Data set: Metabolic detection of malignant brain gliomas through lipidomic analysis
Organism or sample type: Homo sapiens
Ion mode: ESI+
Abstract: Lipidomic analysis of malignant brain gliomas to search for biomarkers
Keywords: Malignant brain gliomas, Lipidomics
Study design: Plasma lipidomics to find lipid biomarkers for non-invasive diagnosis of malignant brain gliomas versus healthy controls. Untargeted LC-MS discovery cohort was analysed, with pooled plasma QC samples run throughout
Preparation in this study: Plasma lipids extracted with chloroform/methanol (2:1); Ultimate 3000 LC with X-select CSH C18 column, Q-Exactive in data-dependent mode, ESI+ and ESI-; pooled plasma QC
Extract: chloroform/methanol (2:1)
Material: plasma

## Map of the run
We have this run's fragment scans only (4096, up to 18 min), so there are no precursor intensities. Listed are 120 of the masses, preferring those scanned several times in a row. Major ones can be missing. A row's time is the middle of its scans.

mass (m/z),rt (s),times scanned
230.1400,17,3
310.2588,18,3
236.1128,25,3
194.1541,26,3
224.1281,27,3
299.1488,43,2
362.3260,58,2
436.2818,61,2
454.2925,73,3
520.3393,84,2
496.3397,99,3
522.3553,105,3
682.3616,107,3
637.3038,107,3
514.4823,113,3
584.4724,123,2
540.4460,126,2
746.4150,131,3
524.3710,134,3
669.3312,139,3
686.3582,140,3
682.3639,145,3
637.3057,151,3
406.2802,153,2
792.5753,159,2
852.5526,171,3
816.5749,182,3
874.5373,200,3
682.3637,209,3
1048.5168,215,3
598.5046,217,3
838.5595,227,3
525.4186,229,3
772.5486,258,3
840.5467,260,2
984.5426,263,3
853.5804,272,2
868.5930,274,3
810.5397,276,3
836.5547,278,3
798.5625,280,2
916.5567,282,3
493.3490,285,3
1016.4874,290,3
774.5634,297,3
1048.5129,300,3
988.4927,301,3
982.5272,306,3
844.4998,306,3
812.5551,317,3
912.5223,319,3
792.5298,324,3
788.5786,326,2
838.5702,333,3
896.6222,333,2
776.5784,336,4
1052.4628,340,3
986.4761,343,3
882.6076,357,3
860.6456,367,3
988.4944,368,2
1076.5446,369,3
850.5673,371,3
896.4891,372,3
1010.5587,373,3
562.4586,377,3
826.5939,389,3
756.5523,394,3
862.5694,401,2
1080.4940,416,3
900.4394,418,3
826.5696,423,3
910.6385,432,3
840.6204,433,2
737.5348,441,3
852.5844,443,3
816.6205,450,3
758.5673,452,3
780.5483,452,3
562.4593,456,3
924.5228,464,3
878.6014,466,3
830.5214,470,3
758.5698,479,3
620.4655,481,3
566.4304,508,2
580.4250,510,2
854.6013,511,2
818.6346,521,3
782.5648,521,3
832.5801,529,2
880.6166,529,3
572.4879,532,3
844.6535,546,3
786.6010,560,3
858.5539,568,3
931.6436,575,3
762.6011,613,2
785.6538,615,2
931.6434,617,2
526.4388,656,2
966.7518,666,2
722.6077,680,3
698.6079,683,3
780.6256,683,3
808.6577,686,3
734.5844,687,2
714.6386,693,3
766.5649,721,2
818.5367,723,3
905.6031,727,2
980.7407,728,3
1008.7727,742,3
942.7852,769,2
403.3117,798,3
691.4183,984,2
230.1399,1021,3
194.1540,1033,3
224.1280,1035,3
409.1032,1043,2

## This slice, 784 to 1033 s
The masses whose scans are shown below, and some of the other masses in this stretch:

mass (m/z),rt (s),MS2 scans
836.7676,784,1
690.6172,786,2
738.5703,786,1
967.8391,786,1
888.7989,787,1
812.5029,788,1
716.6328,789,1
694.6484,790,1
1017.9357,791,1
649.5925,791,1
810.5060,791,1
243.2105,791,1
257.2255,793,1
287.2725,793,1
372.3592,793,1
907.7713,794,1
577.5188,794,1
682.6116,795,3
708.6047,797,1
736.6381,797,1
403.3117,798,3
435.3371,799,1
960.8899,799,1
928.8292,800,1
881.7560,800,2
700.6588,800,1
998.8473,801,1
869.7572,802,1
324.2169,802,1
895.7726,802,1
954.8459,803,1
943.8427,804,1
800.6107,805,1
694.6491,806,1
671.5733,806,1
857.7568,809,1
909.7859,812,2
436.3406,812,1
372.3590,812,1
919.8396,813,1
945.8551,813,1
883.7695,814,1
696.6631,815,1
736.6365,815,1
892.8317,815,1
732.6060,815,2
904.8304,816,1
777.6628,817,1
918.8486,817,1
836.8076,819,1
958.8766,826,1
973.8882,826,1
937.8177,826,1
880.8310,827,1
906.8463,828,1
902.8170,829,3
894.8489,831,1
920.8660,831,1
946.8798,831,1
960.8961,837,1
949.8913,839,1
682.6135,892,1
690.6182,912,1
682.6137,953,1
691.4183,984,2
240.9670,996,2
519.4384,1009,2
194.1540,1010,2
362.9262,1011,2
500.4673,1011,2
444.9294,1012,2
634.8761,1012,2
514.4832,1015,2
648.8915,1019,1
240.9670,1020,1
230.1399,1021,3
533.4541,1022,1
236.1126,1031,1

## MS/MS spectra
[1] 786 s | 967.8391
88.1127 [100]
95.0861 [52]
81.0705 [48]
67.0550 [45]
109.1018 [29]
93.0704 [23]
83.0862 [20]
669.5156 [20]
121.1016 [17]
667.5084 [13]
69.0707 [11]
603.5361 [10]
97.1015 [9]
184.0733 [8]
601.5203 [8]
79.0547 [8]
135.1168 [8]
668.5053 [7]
Ion formula C61H111N2O6+; adduct and structure open. Another ion of the same compound would help confirm this. (p = 0.94).
Annotated peaks:
669.5156: C42H69O6+
135.1168: C10H15+
121.1016: C9H13+
109.1018: C8H13+
97.1015: C7H13+
95.0861: C7H11+
93.0704: C7H9+
88.1127: C5H14N+
83.0862: C6H11+
81.0705: C6H9+
79.0547: C6H7+
69.0707: C5H9+
67.0550: C5H7+

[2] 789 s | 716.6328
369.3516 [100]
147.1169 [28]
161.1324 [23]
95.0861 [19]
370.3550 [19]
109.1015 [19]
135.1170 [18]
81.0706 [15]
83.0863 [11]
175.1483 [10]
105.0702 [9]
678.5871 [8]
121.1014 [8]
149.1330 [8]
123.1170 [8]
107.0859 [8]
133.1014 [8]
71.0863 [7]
Ion formula C47H83NNaO2+; adduct and structure open. Another ion of the same compound would help confirm this. (p = 0.97).
Annotated peaks:
175.1483: C13H19+
161.1324: C12H17+
149.1330: C11H17+
147.1169: C11H15+
135.1170: C10H15+
133.1014: C10H13+
123.1170: C9H15+
121.1014: C9H13+
109.1015: C8H13+
107.0859: C8H11+
105.0702: C8H9+
95.0861: C7H11+
83.0863: C6H11+
81.0706: C6H9+
71.0863: C5H11+

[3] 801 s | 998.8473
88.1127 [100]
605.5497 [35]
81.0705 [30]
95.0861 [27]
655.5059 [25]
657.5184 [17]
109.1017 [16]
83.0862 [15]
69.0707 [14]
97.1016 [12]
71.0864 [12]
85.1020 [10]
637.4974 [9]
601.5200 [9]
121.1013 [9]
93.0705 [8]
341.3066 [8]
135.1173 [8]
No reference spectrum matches. Formula: undetermined. Low-mass fragments fit 135.1173 C10H15+, 121.1013 C9H13+, 109.1017 C8H13+, 97.1016 C7H13+, 95.0861 C7H11+, 93.0705 C7H9+, 88.1127 C5H14N+, 85.1020 C6H13+, 83.0862 C6H11+, 81.0705 C6H9+, 71.0864 C5H11+, 69.0707 C5H9+.

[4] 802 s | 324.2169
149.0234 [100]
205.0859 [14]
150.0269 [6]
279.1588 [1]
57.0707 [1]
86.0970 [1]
Tentatively 2-O-(3-methylbutyl) 1-O-pentyl benzene-1,2-dicarboxylate, CCCCCOC(=O)c1ccccc1C(=O)OCCC(C)C or a related isomer (C18H26O4, [M+NH4]+). (p = 0.51). Likely class: Benzene and substituted derivatives.
Annotated peaks:
149.0234: C8H5O3+

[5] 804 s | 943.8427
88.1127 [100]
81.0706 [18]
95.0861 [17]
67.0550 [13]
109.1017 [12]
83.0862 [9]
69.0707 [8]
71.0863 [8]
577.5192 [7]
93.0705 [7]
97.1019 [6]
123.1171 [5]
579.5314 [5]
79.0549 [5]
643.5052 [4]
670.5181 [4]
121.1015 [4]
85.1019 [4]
Ion formula C59H111N2O6+; adduct and structure open. Another ion of the same compound would help confirm this. (p = 0.98).
Annotated peaks:
123.1171: C9H15+
109.1017: C8H13+
97.1019: C7H13+
95.0861: C7H11+
93.0705: C7H9+
88.1127: C5H14N+
83.0862: C6H11+
81.0706: C6H9+
79.0549: C6H7+
71.0863: C5H11+
69.0707: C5H9+
67.0550: C5H7+

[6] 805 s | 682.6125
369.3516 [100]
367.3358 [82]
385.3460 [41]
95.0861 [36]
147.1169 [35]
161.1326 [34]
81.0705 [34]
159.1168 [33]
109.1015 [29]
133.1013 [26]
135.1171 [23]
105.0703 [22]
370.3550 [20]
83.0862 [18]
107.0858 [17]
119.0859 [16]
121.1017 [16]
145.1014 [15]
Ion formula probably C45H80NO3+. (p = 0.55). Likely class: Steroids and steroid derivatives.
Annotated peaks:
385.3460: C27H45O+
369.3516: C27H45+
367.3358: C27H43+
161.1326: C12H17+
159.1168: C12H15+
147.1169: C11H15+
145.1014: C11H13+
135.1171: C10H15+
133.1013: C10H13+
121.1017: C9H13+
119.0859: C9H11+
109.1015: C8H13+
107.0858: C8H11+
105.0703: C8H9+
95.0861: C7H11+
83.0862: C6H11+
81.0705: C6H9+

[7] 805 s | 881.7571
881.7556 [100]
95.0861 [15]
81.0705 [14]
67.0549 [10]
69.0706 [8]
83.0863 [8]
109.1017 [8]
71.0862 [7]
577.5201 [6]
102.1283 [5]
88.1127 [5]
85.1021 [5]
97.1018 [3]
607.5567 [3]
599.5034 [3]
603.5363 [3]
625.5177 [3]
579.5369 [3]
Ion C55H102NaO6+, likely [M+Na]+ of C55H102O6; structure open. (p = 0.87). Likely class: Glycerolipids.
Annotated peaks:
881.7556: C55H102NaO6+ (precursor)
625.5177: C39H70NaO4+
109.1017: C8H13+
97.1018: C7H13+
95.0861: C7H11+
85.1021: C6H13+
83.0863: C6H11+
81.0705: C6H9+
71.0862: C5H11+
69.0706: C5H9+
67.0549: C5H7+

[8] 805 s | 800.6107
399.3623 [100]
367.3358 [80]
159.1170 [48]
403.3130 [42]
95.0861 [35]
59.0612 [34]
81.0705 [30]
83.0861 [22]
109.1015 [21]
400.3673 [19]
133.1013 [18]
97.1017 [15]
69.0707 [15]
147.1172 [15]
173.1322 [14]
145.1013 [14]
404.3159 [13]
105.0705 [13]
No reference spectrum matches. Formula: undetermined. Low-mass fragments fit 159.1170 C12H15+, 147.1172 C11H15+, 145.1013 C11H13+, 133.1013 C10H13+, 109.1015 C8H13+, 105.0705 C8H9+, 97.1017 C7H13+, 95.0861 C7H11+, 83.0861 C6H11+, 81.0705 C6H9+, 69.0707 C5H9+, 59.0612 C2H7N2+.

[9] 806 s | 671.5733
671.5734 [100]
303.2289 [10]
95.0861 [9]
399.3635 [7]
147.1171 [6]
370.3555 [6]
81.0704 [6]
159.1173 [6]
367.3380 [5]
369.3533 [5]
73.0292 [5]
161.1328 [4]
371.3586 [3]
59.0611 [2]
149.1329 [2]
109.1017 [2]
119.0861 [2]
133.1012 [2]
Probably CE 18:2, C45H76O2, as [M+Na]+. (p = 0.82).
Annotated peaks:
671.5734: C45H76NaO2+ (precursor)
369.3533: C27H45+
367.3380: C27H43+
303.2289: C18H32NaO2+
161.1328: C12H17+
159.1173: C12H15+
149.1329: C11H17+
147.1171: C11H15+
133.1012: C10H13+
119.0861: C9H11+
109.1017: C8H13+
95.0861: C7H11+
81.0704: C6H9+
73.0292: C3H5O2+

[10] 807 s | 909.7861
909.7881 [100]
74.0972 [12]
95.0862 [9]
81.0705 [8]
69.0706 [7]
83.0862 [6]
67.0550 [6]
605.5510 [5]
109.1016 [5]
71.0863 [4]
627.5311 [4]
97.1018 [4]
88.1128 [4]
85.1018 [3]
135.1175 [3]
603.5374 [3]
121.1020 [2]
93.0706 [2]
Ion formula C57H106NaO6+; adduct and structure open. (p = 0.92). Likely class: Glycerolipids.
Annotated peaks:
909.7881: C57H106NaO6+ (precursor)
627.5311: C39H72NaO4+
135.1175: C10H15+
121.1020: C9H13+
109.1016: C8H13+
97.1018: C7H13+
95.0862: C7H11+
93.0706: C7H9+
85.1018: C6H13+
83.0862: C6H11+
81.0705: C6H9+
71.0863: C5H11+
69.0706: C5H9+
67.0550: C5H7+

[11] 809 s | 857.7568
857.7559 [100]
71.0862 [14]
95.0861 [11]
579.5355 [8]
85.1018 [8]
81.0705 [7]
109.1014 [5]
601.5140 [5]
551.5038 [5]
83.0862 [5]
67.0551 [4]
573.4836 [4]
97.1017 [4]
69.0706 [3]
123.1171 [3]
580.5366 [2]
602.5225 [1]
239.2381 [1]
Ion formula probably C53H102NaO6+.
Annotated peaks:
857.7559: C53H102NaO6+ (precursor)
573.4836: C35H66NaO4+
239.2381: C16H31O+
123.1171: C9H15+
109.1014: C8H13+
97.1017: C7H13+
95.0861: C7H11+
85.1018: C6H13+
83.0862: C6H11+
81.0705: C6H9+
71.0862: C5H11+
69.0706: C5H9+
67.0551: C5H7+

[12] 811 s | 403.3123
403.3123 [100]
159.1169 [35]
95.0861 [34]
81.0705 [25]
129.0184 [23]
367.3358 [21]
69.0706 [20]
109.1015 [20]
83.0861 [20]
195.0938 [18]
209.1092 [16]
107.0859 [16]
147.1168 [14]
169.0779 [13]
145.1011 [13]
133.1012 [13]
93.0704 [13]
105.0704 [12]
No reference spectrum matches. Formula: undetermined. Losses from the precursor: HCl to 367.3358. Low-mass fragments fit 159.1169 C12H15+, 147.1168 C11H15+, 145.1011 C11H13+, 133.1012 C10H13+, 109.1015 C8H13+, 107.0859 C8H11+, 105.0704 C8H9+, 95.0861 C7H11+, 93.0704 C7H9+, 83.0861 C6H11+, 81.0705 C6H9+, 69.0706 C5H9+.

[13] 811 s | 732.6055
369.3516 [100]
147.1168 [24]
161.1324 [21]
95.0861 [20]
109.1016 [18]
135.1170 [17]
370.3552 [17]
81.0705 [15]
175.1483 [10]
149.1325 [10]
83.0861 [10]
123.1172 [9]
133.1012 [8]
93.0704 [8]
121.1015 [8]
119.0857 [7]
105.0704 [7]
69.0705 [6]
Ion formula probably C47H83KNO2+. Another ion of the same compound would help confirm this. (p = 0.89).
Annotated peaks:
369.3516: C27H45+
175.1483: C13H19+
161.1324: C12H17+
149.1325: C11H17+
147.1168: C11H15+
135.1170: C10H15+
133.1012: C10H13+
123.1172: C9H15+
121.1015: C9H13+
119.0857: C9H11+
109.1016: C8H13+
105.0704: C8H9+
95.0861: C7H11+
93.0704: C7H9+
83.0861: C6H11+
81.0705: C6H9+
69.0705: C5H9+

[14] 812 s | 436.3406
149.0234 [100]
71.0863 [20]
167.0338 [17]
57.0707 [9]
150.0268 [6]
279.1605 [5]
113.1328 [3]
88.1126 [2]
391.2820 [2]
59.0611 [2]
Ion C26H46NO4+, likely [M+NH4]+ of C26H42O4; structure open. (p = 0.93).
Structure candidates for C26H42O4 [M+NH4]+, most likely first:
0.11 Dinonyl phthalate, CCCCCCCCCOC(=O)c1ccccc1C(=O)OCCCCCCCCC
0.05 Octyl decyl phthalate, CCCCCCCCCCOC(=O)c1ccccc1C(=O)OCCCCCCCC
0.04 1-O-heptyl 2-O-undecyl benzene-1,2-dicarboxylate, CCCCCCCCCCCOC(=O)c1ccccc1C(=O)OCCCCCCC
0.03 bis(2-ethylheptyl) benzene-1,2-dicarboxylate, CCCCCC(CC)COC(=O)c1ccccc1C(=O)OCC(CC)CCCCC
0.77 none of these
Annotated peaks:
279.1605: C16H23O4+
167.0338: C8H7O4+
149.0234: C8H5O3+
71.0863: C5H11+
57.0707: C4H9+

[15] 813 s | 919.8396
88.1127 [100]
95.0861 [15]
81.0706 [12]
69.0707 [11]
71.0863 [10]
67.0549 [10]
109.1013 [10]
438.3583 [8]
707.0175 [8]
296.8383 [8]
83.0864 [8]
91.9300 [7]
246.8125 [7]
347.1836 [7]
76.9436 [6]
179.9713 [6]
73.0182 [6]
Ion formula C57H111N2O6+; adduct and structure open. Another ion of the same compound would help confirm this. (p = 0.91).
Annotated peaks:
438.3583: C26H48NO4+
109.1013: C8H13+
95.0861: C7H11+
88.1127: C5H14N+
83.0864: C6H11+
81.0706: C6H9+
71.0863: C5H11+
69.0707: C5H9+
67.0549: C5H7+

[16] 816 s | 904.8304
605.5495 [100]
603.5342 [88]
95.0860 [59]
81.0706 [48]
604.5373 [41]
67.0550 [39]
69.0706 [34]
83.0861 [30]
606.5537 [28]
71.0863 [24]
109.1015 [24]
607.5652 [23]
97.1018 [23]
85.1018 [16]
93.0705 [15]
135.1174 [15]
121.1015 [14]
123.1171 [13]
Level 3: TG 54:2 | C57H106O6 | [M+NH4]+.
Annotated peaks:
607.5652: C39H75O4+
605.5495: C39H73O4+
603.5342: C39H71O4+
135.1174: C10H15+
123.1171: C9H15+
121.1015: C9H13+
109.1015: C8H13+
97.1018: C7H13+
95.0860: C7H11+
93.0705: C7H9+
85.1018: C6H13+
83.0861: C6H11+
81.0706: C6H9+
71.0863: C5H11+
69.0706: C5H9+
67.0550: C5H7+

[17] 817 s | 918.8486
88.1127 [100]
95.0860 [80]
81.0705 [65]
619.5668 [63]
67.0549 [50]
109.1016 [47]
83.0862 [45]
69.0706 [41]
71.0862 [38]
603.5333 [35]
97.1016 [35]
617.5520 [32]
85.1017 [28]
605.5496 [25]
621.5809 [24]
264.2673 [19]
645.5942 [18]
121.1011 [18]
Ion formula C58H112NO6+; adduct and structure open. (p = 0.98). Likely class: Glycerolipids.
Annotated peaks:
621.5809: C40H77O4+
619.5668: C40H75O4+
617.5520: C40H73O4+
605.5496: C39H73O4+
603.5333: C39H71O4+
121.1011: C9H13+
109.1016: C8H13+
97.1016: C7H13+
95.0860: C7H11+
85.1017: C6H13+
83.0862: C6H11+
81.0705: C6H9+
71.0862: C5H11+
69.0706: C5H9+
67.0549: C5H7+

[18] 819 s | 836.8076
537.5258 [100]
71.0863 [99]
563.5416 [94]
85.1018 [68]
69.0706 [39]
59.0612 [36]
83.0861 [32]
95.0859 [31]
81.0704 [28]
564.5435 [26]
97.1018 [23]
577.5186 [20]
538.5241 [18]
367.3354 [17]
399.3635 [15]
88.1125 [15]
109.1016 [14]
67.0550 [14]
Ion formula C53H106NO5+; adduct and structure open. (p = 1.00). Likely class: Glycerolipids.
Annotated peaks:
563.5416: C37H71O3+
538.5241: C34H68NO3+
537.5258: C35H69O3+
399.3635: C28H47O+
367.3354: C27H43+
109.1016: C8H13+
97.1018: C7H13+
95.0859: C7H11+
85.1018: C6H13+
83.0861: C6H11+
81.0704: C6H9+
71.0863: C5H11+
69.0706: C5H9+
67.0550: C5H7+

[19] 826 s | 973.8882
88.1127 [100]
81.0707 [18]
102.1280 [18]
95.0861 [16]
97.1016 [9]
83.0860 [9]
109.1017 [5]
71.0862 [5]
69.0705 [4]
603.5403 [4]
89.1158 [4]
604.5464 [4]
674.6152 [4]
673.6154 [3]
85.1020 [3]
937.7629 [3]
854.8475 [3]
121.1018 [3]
Ion formula C61H117N2O6+; adduct and structure open. Another ion of the same compound would help confirm this. (p = 0.98).
Annotated peaks:
109.1017: C8H13+
102.1280: C6H16N+
97.1016: C7H13+
95.0861: C7H11+
88.1127: C5H14N+
83.0860: C6H11+
81.0707: C6H9+
71.0862: C5H11+
69.0705: C5H9+

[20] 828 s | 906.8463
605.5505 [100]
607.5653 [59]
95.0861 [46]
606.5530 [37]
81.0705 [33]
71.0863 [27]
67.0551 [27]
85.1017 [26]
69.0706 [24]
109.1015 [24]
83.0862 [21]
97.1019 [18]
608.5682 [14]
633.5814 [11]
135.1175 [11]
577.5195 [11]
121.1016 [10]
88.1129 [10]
Ion formula C57H112NO6+; adduct and structure open. (p = 1.00). Likely class: Glycerolipids.
Annotated peaks:
633.5814: C41H77O4+
607.5653: C39H75O4+
605.5505: C39H73O4+
577.5195: C37H69O4+
135.1175: C10H15+
121.1016: C9H13+
109.1015: C8H13+
97.1019: C7H13+
95.0861: C7H11+
85.1017: C6H13+
83.0862: C6H11+
81.0705: C6H9+
71.0863: C5H11+
69.0706: C5H9+
67.0551: C5H7+

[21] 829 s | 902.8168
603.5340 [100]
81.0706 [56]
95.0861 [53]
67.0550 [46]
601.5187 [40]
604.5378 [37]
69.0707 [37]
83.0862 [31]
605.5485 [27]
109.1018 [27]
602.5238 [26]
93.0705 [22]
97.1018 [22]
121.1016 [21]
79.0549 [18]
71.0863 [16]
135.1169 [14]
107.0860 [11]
Ion formula C55H109NNaO6+; adduct and structure open. Another ion of the same compound would help confirm this. (p = 0.94).
Annotated peaks:
603.5340: C37H72NaO4+
601.5187: C37H70NaO4+
135.1169: C10H15+
121.1016: C9H13+
109.1018: C8H13+
107.0860: C8H11+
97.1018: C7H13+
95.0861: C7H11+
93.0705: C7H9+
83.0862: C6H11+
81.0706: C6H9+
79.0549: C6H7+
71.0863: C5H11+
69.0707: C5H9+
67.0550: C5H7+

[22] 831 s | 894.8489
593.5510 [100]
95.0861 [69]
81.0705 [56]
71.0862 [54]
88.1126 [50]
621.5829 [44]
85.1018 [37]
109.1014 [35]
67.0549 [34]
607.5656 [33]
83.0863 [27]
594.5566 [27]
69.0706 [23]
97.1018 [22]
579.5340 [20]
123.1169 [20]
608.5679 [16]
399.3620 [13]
Ion formula C56H112NO6+; adduct and structure open. (p = 1.00). Likely class: Glycerolipids.
Annotated peaks:
621.5829: C40H77O4+
607.5656: C39H75O4+
593.5510: C38H73O4+
579.5340: C37H71O4+
399.3620: C28H47O+
123.1169: C9H15+
109.1014: C8H13+
97.1018: C7H13+
95.0861: C7H11+
85.1018: C6H13+
83.0863: C6H11+
81.0705: C6H9+
71.0862: C5H11+
69.0706: C5H9+
67.0549: C5H7+

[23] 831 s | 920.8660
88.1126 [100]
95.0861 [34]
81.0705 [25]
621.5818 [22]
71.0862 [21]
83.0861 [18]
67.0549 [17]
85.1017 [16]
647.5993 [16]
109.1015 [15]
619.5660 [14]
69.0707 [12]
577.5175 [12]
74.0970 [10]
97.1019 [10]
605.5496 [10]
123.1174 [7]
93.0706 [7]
Ion formula C58H114NO6+; adduct and structure open. (p = 0.98). Likely class: Glycerolipids.
Annotated peaks:
647.5993: C42H79O4+
621.5818: C40H77O4+
619.5660: C40H75O4+
605.5496: C39H73O4+
577.5175: C37H69O4+
123.1174: C9H15+
109.1015: C8H13+
97.1019: C7H13+
95.0861: C7H11+
93.0706: C7H9+
85.1017: C6H13+
83.0861: C6H11+
81.0705: C6H9+
71.0862: C5H11+
69.0707: C5H9+
67.0549: C5H7+

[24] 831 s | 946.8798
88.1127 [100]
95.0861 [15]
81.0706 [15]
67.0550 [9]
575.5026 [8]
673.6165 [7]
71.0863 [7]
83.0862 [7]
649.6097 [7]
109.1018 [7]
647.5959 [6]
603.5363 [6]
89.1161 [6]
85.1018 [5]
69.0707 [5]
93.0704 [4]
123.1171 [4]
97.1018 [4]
Ion formula C60H116NO6+; adduct and structure open. (p = 0.95). Likely class: Glycerolipids.
Annotated peaks:
673.6165: C44H81O4+
647.5959: C42H79O4+
603.5363: C39H71O4+
575.5026: C37H67O4+
109.1018: C8H13+
95.0861: C7H11+
85.1018: C6H13+
83.0862: C6H11+
81.0706: C6H9+
71.0863: C5H11+
69.0707: C5H9+
67.0550: C5H7+

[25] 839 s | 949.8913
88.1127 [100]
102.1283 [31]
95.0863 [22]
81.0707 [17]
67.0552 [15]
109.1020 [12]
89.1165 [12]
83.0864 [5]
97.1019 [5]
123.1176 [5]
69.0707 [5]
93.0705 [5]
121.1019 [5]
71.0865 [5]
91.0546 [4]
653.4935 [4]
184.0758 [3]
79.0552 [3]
Ion formula C59H117N2O6+; adduct and structure open. Another ion of the same compound would help confirm this. (p = 0.98).
Annotated peaks:
123.1176: C9H15+
121.1019: C9H13+
109.1020: C8H13+
102.1283: C6H16N+
97.1019: C7H13+
95.0863: C7H11+
93.0705: C7H9+
91.0546: C7H7+
88.1127: C5H14N+
83.0864: C6H11+
81.0707: C6H9+
71.0865: C5H11+
69.0707: C5H9+
67.0552: C5H7+

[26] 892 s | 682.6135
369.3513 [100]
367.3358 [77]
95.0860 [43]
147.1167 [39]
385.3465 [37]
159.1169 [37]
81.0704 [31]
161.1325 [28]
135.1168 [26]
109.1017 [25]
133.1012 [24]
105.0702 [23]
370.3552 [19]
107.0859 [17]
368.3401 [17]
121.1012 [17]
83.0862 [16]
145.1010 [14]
Probably CE 18:2;O, C45H76O3, as [M+NH4]+. (p = 0.81).
Annotated peaks:
385.3465: C27H45O+
369.3513: C27H45+
367.3358: C27H43+
161.1325: C12H17+
159.1169: C12H15+
147.1167: C11H15+
145.1010: C11H13+
135.1168: C10H15+
133.1012: C10H13+
121.1012: C9H13+
109.1017: C8H13+
107.0859: C8H11+
105.0702: C8H9+
95.0860: C7H11+
83.0862: C6H11+
81.0704: C6H9+

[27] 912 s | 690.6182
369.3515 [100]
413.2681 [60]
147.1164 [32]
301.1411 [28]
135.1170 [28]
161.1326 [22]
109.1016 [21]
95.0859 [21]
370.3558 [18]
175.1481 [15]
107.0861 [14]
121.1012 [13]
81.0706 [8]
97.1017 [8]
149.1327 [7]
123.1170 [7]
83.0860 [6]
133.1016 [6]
Tentatively the lipid CE 20:4 (C47H76O2, [M+NH4]+). (p = 0.62).
Annotated peaks:
369.3515: C27H45+
175.1481: C13H19+
161.1326: C12H17+
149.1327: C11H17+
147.1164: C11H15+
135.1170: C10H15+
133.1016: C10H13+
123.1170: C9H15+
121.1012: C9H13+
109.1016: C8H13+
107.0861: C8H11+
97.1017: C7H13+
95.0859: C7H11+
83.0860: C6H11+
81.0706: C6H9+

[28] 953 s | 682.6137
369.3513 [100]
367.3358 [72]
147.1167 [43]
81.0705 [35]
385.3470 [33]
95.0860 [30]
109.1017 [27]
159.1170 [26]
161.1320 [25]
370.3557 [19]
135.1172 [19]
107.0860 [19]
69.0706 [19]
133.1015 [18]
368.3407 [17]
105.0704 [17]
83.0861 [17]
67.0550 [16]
Probably CE 18:2;O, C45H76O3, as [M+NH4]+. (p = 0.81).
Annotated peaks:
385.3470: C27H45O+
369.3513: C27H45+
367.3358: C27H43+
161.1320: C12H17+
159.1170: C12H15+
147.1167: C11H15+
135.1172: C10H15+
133.1015: C10H13+
109.1017: C8H13+
107.0860: C8H11+
105.0704: C8H9+
95.0860: C7H11+
83.0861: C6H11+
81.0705: C6H9+
69.0706: C5H9+
67.0550: C5H7+

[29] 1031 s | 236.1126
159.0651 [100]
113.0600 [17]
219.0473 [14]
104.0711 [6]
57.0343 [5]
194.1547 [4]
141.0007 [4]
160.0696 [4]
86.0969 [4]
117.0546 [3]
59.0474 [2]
Likely triacetin, CC(=O)OCC(COC(C)=O)OC(C)=O or a close isomer (C9H14O6, [M+NH4]+). (p = 0.84).
Structure candidates for C9H14O6 [M+NH4]+, most likely first:
0.42 triacetin, CC(=O)OCC(COC(C)=O)OC(C)=O
0.04 1,1-diacetyloxypropan-2-yl acetate, CC(=O)OC(C)C(OC(C)=O)OC(C)=O
0.54 none of these
Annotated peaks:
159.0651: C7H11O4+
113.0600: C6H9O2+
57.0343: C3H5O+

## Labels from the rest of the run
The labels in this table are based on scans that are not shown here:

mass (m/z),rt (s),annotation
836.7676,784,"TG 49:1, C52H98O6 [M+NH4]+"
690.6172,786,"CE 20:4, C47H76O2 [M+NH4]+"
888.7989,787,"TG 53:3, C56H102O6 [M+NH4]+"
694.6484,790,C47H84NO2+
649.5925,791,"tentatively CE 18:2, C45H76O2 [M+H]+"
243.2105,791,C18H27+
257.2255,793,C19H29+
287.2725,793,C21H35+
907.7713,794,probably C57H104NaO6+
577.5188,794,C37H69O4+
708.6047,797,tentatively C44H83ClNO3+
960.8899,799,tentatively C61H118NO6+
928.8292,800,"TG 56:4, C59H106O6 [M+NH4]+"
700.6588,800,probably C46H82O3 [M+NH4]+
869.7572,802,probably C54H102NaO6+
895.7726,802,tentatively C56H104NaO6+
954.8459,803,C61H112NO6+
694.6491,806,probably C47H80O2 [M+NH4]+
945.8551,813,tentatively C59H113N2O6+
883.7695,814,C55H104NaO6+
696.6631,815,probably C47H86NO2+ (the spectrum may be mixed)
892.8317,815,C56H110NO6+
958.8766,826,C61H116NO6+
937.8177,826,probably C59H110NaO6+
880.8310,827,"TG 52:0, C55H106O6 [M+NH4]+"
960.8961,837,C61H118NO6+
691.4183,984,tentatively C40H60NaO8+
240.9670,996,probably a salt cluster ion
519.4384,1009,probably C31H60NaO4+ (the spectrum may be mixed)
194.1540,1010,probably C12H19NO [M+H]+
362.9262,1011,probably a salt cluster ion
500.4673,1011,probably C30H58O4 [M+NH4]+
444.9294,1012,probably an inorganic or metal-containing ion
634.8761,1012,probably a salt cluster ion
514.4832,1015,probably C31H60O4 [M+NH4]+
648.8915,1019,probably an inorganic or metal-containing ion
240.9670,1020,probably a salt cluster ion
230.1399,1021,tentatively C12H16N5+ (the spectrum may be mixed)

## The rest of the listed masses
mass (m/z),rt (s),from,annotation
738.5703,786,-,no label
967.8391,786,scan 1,probably C61H111N2O6+
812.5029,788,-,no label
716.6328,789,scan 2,probably C47H83NNaO2+
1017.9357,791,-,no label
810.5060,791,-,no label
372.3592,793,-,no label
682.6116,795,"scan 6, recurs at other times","tentatively C45H80NO3+ (perhaps background, or a peak's tail)"
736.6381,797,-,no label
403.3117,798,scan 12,no label
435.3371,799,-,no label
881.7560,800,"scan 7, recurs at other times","probably C55H102O6 [M+Na]+ (perhaps background, or a peak's tail)"
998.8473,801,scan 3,no label
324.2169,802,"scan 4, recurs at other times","tentatively 2-O-(3-methylbutyl) 1-O-pentyl benzene-1,2-dicarboxylate or an isomer, C18H26O4 [M+NH4]+, usually a lab contaminant (perhaps background, or a peak's tail)"
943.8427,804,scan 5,probably C59H111N2O6+
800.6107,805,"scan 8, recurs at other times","no label (perhaps background, or a peak's tail)"
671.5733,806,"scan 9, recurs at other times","likely CE 18:2, C45H76O2 [M+Na]+ (perhaps background, or a peak's tail)"
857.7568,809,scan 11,tentatively C53H102NaO6+
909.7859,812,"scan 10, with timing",probably [M+Na]+ of the molecule that gives 904.8304 (TG 54:2)
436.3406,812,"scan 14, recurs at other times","probably C26H42O4 [M+NH4]+ (perhaps background, or a peak's tail)"
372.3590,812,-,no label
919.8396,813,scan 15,probably C57H111N2O6+
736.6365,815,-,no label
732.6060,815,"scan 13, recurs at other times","tentatively C47H83KNO2+ (perhaps background, or a peak's tail)"
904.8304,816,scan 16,"TG 54:2, C57H106O6 [M+NH4]+"
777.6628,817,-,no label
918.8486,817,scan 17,C58H112NO6+
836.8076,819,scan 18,C53H106NO5+
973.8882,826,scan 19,probably C61H117N2O6+
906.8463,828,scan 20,C57H112NO6+
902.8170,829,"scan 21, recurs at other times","probably C55H109NNaO6+ (perhaps background, or a peak's tail)"
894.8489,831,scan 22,C56H112NO6+
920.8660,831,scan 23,C58H114NO6+
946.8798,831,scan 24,C60H116NO6+
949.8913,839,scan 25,probably C59H117N2O6+
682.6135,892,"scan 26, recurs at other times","likely CE 18:2;O, C45H76O3 [M+NH4]+ (perhaps background, or a peak's tail)"
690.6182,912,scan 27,"tentatively CE 20:4, C47H76O2 [M+NH4]+"
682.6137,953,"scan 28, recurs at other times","likely CE 18:2;O, C45H76O3 [M+NH4]+ (perhaps background, or a peak's tail)"
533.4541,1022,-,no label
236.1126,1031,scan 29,"likely triacetin or an isomer, C9H14O6 [M+NH4]+"

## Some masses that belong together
- At 816 s, 2 masses probably come from one molecule, TG 54:2 (C57H106O6): 904.8304 [M+NH4]+ and 909.7859 [M+Na]+.